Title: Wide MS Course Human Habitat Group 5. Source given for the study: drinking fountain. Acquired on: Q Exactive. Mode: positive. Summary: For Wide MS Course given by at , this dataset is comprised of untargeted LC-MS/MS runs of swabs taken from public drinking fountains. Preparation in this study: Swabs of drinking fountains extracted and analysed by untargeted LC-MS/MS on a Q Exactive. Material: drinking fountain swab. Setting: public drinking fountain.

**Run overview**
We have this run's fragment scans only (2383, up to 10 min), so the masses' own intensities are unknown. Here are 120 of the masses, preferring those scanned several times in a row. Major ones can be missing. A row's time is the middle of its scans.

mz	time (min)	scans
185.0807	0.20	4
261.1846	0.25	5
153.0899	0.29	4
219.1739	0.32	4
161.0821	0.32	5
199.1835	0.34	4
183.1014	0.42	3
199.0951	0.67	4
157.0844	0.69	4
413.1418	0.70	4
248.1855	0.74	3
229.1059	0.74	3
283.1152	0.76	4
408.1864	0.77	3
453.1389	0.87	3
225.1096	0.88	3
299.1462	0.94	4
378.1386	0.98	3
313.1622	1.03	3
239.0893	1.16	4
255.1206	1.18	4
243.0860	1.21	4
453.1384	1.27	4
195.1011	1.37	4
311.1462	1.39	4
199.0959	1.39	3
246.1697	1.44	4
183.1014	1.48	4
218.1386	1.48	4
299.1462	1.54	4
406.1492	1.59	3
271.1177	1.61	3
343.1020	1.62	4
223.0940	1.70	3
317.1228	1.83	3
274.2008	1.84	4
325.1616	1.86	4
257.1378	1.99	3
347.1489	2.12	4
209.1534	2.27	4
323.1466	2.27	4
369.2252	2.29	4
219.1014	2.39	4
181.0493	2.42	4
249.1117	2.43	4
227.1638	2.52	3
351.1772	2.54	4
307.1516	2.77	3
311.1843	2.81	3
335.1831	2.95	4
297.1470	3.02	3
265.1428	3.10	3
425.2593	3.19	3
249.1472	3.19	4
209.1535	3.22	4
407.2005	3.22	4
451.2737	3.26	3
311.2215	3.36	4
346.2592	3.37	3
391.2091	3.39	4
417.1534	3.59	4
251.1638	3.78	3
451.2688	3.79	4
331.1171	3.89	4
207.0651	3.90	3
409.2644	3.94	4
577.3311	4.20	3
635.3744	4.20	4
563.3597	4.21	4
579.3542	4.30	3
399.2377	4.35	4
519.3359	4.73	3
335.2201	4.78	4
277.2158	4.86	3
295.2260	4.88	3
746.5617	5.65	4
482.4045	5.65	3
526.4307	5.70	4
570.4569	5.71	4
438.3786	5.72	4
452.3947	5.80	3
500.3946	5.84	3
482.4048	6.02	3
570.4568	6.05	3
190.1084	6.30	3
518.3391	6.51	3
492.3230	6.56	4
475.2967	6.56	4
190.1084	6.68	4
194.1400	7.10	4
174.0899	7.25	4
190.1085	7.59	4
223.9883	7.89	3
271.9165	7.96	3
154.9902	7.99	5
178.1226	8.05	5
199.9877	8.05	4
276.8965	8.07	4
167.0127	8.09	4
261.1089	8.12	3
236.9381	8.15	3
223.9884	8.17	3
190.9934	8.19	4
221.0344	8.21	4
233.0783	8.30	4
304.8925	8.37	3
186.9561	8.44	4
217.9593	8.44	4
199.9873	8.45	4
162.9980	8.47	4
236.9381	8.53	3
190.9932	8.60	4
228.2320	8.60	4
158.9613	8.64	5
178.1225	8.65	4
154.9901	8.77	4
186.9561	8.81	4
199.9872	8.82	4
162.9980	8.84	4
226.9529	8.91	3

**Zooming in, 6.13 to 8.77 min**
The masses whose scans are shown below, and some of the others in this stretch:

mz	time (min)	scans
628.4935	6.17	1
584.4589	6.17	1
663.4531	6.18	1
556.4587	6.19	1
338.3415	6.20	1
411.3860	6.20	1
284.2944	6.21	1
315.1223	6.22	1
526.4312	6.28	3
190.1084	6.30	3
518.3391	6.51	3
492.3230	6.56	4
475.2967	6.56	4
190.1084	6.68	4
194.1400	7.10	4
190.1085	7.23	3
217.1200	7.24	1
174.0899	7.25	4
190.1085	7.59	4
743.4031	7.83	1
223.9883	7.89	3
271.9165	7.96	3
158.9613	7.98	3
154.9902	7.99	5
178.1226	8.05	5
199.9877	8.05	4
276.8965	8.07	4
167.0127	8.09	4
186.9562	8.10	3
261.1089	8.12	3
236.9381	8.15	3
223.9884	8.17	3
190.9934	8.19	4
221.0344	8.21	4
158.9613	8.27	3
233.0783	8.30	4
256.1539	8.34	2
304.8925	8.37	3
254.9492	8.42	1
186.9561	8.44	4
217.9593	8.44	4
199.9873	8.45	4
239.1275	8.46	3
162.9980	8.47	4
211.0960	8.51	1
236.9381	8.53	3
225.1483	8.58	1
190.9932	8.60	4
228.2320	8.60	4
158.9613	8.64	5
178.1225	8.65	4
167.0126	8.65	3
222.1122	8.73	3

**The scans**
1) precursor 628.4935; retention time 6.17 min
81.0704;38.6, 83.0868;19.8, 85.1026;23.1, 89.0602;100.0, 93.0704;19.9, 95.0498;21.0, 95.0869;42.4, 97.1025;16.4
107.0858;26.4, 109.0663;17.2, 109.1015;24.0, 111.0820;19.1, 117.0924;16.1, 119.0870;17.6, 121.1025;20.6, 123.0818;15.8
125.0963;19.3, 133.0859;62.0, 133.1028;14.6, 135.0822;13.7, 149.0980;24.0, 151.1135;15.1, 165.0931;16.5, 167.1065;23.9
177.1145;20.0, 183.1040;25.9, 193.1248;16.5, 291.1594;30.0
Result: Fragments with one fitting formula: 109.1015 C8H13+, 107.0858 C8H11+, 95.0498 C6H7O+, 93.0704 C7H9+, 89.0602 C4H9O2+, 81.0704 C6H9+. Possible markers: 89.0602 (polyethylene glycol unit).

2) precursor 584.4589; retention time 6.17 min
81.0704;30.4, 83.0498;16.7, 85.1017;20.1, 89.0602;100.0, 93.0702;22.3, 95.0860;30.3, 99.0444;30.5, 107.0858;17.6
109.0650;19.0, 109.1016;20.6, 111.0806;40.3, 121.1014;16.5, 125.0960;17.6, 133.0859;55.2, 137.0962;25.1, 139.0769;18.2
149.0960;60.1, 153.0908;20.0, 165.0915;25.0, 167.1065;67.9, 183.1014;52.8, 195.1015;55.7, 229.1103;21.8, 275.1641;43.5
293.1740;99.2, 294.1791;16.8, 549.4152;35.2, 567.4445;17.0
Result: Fragments with one fitting formula: 165.0915 C10H13O2+, 137.0962 C9H13O+, 111.0806 C7H11O+, 109.1016 C8H13+, 109.0650 C7H9O+, 107.0858 C8H11+, 99.0444 C5H7O2+, 95.0860 C7H11+, 93.0702 C7H9+, 89.0602 C4H9O2+, 85.1017 C6H13+, 83.0498 C5H7O+, 81.0704 C6H9+. Possible markers: 89.0602 (polyethylene glycol unit).

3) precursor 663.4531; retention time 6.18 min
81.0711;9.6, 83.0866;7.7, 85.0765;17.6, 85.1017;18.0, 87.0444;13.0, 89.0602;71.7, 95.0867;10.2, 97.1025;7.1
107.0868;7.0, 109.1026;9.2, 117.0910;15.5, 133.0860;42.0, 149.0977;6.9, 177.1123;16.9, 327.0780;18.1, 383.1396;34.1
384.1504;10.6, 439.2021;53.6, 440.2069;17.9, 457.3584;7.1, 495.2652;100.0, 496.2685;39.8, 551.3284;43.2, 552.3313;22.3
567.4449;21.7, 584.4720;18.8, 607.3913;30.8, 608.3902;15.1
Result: C42H64O4P+; most likely C42H63O4P as [M+H]+. No structure assigned.

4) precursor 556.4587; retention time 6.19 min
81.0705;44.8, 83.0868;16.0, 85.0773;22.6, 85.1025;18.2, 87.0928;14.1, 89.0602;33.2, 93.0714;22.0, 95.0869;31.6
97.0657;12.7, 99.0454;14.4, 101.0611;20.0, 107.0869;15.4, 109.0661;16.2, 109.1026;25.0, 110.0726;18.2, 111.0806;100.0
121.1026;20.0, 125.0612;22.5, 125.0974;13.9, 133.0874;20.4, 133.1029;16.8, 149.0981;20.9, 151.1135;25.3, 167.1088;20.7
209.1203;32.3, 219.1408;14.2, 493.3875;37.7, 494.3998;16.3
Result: Ion formula probably C32H62NO6+. This spectrum alone may not be enough to confirm it.

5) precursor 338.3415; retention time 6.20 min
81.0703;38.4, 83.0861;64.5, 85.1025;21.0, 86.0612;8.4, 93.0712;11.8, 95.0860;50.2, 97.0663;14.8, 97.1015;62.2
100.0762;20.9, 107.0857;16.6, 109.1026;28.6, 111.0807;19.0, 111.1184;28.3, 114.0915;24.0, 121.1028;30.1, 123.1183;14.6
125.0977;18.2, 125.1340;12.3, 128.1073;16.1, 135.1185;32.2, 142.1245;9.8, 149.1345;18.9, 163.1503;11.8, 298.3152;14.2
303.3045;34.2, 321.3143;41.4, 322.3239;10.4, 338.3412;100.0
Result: C22H44NO+; most likely C22H43NO as [M+H]+. No structure assigned. Estimated probability 0.97.
Assigned peaks:
  81.0703 C6H9+
  83.0861 C6H11+
  95.0860 C7H11+
  97.1015 C7H13+
  100.0762 C5H10NO+
  107.0857 C8H11+
  111.0807 C7H11O+
  114.0915 C6H12NO+
  128.1073 C7H14NO+
  303.3045 C22H39+ (H2O + NH3 lost)
  321.3143 C22H41O+ (NH3 lost)
  338.3412 C22H44NO+ (precursor)

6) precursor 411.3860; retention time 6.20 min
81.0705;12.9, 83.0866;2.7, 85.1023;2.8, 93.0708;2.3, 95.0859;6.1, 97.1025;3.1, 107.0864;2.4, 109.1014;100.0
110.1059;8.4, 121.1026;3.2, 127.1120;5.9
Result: Fragments with one fitting formula: 127.1120 C8H15O+, 109.1014 C8H13+, 95.0859 C7H11+, 81.0705 C6H9+.

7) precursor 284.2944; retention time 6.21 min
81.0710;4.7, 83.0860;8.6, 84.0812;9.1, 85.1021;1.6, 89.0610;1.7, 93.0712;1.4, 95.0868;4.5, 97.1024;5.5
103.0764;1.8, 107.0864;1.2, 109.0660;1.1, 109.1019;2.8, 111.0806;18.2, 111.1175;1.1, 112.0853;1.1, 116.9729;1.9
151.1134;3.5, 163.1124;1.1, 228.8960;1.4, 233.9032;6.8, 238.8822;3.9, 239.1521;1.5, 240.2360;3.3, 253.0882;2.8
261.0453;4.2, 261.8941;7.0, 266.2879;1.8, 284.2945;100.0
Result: C18H38NO+; most likely C18H37NO as [M+H]+. No structure assigned.

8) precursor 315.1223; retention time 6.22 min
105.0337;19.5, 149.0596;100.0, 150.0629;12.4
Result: Tentatively Diethylene glycol dibenzoate, O=C(OCCOCCOC(=O)c1ccccc1)c1ccccc1 (C18H18O5, [M+H]+). Estimated probability 0.57.
Possible structures for C18H18O5 [M+H]+ (probability):
  Diethylene glycol dibenzoate, O=C(OCCOCCOC(=O)c1ccccc1)c1ccccc1: 0.57
  something else: 0.43
Assigned peaks:
  105.0337 C7H5O+
  149.0596 C9H9O2+

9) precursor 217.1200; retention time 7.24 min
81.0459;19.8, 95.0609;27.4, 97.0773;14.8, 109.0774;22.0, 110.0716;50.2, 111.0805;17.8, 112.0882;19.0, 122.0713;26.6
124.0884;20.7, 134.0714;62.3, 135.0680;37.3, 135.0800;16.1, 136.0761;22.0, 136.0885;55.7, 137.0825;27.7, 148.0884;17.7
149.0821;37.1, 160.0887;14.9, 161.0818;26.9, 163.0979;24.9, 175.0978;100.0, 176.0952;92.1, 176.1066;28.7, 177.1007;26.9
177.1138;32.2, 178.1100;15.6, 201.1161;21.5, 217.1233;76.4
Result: Fragments with one fitting formula: 163.0979 C8H11N4+, 149.0821 C7H9N4+, 134.0714 C7H8N3+, 122.0713 C6H8N3+, 111.0805 C7H11O+, 95.0609 C5H7N2+.

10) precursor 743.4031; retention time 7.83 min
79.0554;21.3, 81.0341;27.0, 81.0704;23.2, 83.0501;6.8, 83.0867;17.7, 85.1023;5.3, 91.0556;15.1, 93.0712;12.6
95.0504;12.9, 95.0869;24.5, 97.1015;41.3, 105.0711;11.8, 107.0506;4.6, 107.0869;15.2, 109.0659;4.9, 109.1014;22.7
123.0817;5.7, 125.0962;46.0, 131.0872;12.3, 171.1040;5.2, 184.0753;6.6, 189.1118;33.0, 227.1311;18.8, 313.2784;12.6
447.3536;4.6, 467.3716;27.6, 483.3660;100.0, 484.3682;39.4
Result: Fragments with one fitting formula: 109.1014 C8H13+, 97.1015 C7H13+, 81.0704 C6H9+, 81.0341 C5H5O+.

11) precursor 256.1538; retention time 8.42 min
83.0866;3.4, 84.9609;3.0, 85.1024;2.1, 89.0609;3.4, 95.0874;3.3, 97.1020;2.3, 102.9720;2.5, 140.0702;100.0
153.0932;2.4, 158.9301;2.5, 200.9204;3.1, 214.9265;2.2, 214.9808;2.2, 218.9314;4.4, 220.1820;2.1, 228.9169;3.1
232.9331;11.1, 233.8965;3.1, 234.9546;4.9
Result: Ion formula probably C13H22NO4+. This spectrum alone may not be enough to confirm it. Estimated probability 0.73.

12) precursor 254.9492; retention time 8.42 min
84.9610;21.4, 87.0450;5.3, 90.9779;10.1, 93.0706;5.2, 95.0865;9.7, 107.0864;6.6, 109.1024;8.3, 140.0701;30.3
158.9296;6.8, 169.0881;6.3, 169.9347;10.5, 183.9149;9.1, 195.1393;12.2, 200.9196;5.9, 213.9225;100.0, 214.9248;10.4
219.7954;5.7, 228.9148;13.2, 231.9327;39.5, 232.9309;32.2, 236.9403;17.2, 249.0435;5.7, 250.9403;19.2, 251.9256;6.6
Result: Reads as inorganic or metal-containing ion. Estimated probability 0.80.

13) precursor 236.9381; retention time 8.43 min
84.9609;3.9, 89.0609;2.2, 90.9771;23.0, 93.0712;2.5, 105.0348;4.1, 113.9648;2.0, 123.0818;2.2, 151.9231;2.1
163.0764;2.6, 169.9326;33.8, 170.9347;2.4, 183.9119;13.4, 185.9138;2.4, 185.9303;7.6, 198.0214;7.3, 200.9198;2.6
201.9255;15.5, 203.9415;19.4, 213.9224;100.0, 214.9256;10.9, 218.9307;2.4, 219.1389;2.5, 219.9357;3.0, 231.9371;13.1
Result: Reads as inorganic or metal-containing ion. Estimated probability 0.80.

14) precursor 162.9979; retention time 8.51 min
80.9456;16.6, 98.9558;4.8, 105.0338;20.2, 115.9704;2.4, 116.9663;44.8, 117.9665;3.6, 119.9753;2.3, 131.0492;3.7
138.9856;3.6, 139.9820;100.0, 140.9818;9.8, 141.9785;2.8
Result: Reads as inorganic or metal-containing ion. Estimated probability 0.80.

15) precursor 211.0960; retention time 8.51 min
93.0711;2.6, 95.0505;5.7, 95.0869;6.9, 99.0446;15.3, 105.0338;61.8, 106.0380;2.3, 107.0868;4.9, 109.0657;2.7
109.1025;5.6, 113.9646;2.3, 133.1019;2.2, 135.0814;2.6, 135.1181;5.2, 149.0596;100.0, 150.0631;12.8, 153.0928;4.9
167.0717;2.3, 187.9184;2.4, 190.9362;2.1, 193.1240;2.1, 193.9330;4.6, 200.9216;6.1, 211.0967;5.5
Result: Tentatively 2-(2-Hydroxyethoxy)ethyl benzoate, O=C(OCCOCCO)c1ccccc1 (C11H14O4, [M+H]+). Estimated probability 0.64.
Possible structures for C11H14O4 [M+H]+ (probability):
  2-(2-Hydroxyethoxy)ethyl benzoate, O=C(OCCOCCO)c1ccccc1: 0.64
  something else: 0.36
Assigned peaks:
  99.0446 C5H7O2+
  105.0338 C7H5O+
  149.0596 C9H9O2+ (C2H6O2 lost)
  211.0967 C11H15O4+ (precursor)

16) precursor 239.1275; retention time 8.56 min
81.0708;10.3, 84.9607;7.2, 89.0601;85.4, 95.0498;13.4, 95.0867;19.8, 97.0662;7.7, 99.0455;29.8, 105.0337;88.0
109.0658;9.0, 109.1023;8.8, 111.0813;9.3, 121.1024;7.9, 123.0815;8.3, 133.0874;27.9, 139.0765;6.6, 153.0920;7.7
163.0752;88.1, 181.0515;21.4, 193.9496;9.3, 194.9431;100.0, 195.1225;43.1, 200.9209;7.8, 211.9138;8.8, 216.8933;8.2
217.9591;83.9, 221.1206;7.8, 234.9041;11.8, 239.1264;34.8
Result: Ion formula probably C13H19O4+. This spectrum alone may not be enough to confirm it.

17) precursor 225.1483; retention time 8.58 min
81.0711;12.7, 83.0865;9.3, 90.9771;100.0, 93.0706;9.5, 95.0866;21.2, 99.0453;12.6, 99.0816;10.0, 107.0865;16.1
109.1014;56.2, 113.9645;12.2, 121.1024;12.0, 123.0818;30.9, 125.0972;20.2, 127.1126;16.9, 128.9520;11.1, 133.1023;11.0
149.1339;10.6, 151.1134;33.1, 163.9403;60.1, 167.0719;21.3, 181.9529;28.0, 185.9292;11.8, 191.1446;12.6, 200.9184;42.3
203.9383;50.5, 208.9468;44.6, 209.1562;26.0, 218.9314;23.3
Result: Ion formula probably C13H21O3+. This spectrum alone may not be enough to confirm it. Some main peaks are unassigned, so the spectrum may be mixed.

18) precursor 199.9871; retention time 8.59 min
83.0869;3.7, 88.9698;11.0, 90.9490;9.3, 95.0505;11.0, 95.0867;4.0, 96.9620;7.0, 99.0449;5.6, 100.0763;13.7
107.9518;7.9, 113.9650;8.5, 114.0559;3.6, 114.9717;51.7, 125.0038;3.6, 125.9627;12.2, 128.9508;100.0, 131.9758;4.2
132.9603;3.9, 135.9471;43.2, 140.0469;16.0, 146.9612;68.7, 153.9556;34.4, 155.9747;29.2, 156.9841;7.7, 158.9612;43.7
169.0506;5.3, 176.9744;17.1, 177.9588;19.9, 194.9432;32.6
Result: Reads as inorganic or metal-containing ion. Estimated probability 0.80.

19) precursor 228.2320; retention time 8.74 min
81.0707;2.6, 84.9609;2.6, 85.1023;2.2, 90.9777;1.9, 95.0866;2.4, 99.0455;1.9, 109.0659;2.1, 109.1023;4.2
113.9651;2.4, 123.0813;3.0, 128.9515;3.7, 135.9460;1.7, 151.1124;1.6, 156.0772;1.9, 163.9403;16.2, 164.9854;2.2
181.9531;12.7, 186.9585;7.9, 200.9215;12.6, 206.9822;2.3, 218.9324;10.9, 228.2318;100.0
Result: Reads as inorganic or metal-containing ion. Estimated probability 0.80.

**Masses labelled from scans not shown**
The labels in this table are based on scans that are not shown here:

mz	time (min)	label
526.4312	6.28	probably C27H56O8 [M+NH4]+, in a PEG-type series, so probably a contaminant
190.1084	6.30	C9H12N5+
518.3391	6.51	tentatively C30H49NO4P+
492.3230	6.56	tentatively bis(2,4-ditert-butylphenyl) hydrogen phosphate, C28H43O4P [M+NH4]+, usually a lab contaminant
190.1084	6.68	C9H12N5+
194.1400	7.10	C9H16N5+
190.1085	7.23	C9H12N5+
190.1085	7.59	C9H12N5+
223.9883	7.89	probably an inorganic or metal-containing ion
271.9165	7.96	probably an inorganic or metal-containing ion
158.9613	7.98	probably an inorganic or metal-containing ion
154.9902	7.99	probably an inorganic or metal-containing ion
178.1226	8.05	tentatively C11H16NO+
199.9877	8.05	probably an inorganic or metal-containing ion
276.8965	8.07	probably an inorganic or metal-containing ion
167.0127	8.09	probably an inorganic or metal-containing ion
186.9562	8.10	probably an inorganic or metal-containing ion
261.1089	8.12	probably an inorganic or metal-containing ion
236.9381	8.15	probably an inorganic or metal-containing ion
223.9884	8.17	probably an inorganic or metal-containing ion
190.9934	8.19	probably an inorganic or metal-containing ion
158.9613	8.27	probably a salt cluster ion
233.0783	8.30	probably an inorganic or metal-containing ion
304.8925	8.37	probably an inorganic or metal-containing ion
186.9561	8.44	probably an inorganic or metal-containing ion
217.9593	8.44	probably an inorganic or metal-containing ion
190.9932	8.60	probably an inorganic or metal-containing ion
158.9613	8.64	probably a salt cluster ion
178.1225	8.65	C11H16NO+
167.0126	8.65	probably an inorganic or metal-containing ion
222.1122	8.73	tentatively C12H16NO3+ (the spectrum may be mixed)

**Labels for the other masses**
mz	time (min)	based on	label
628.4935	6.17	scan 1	unknown
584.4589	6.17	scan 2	unknown
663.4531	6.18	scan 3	probably C42H63O4P [M+H]+
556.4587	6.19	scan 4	tentatively C32H62NO6+
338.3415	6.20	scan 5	probably C22H43NO [M+H]+
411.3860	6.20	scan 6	unknown
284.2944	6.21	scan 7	probably C18H37NO [M+H]+
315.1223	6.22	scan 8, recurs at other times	tentatively Diethylene glycol dibenzoate, C18H18O5 [M+H]+, usually a lab contaminant (perhaps background, or a peak's tail)
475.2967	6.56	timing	probably [M+H]+ of the molecule that gives 492.3230 (C28H43O4P), usually a lab contaminant
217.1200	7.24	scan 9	unknown
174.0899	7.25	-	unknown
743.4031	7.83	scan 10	unknown
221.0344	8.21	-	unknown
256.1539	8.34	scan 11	tentatively C13H22NO4+
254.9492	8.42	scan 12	probably an inorganic or metal-containing ion
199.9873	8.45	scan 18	probably an inorganic or metal-containing ion
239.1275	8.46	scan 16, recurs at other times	tentatively C13H19O4+ (perhaps background, or a peak's tail)
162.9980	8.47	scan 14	probably an inorganic or metal-containing ion
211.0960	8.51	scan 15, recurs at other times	tentatively 2-(2-Hydroxyethoxy)ethyl benzoate, C11H14O4 [M+H]+, usually a lab contaminant (perhaps background, or a peak's tail)
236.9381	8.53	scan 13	probably an inorganic or metal-containing ion
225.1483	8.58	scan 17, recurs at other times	tentatively C13H21O3+ (the spectrum may be mixed) (perhaps background, or a peak's tail)
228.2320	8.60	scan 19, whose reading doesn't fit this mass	unknown

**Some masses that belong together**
- At 6.56 min, 2 masses probably come from one molecule, tentatively bis(2,4-ditert-butylphenyl) hydrogen phosphate (C28H43O4P), usually a lab contaminant: 492.3230 [M+NH4]+ and 475.2967 [M+H]+.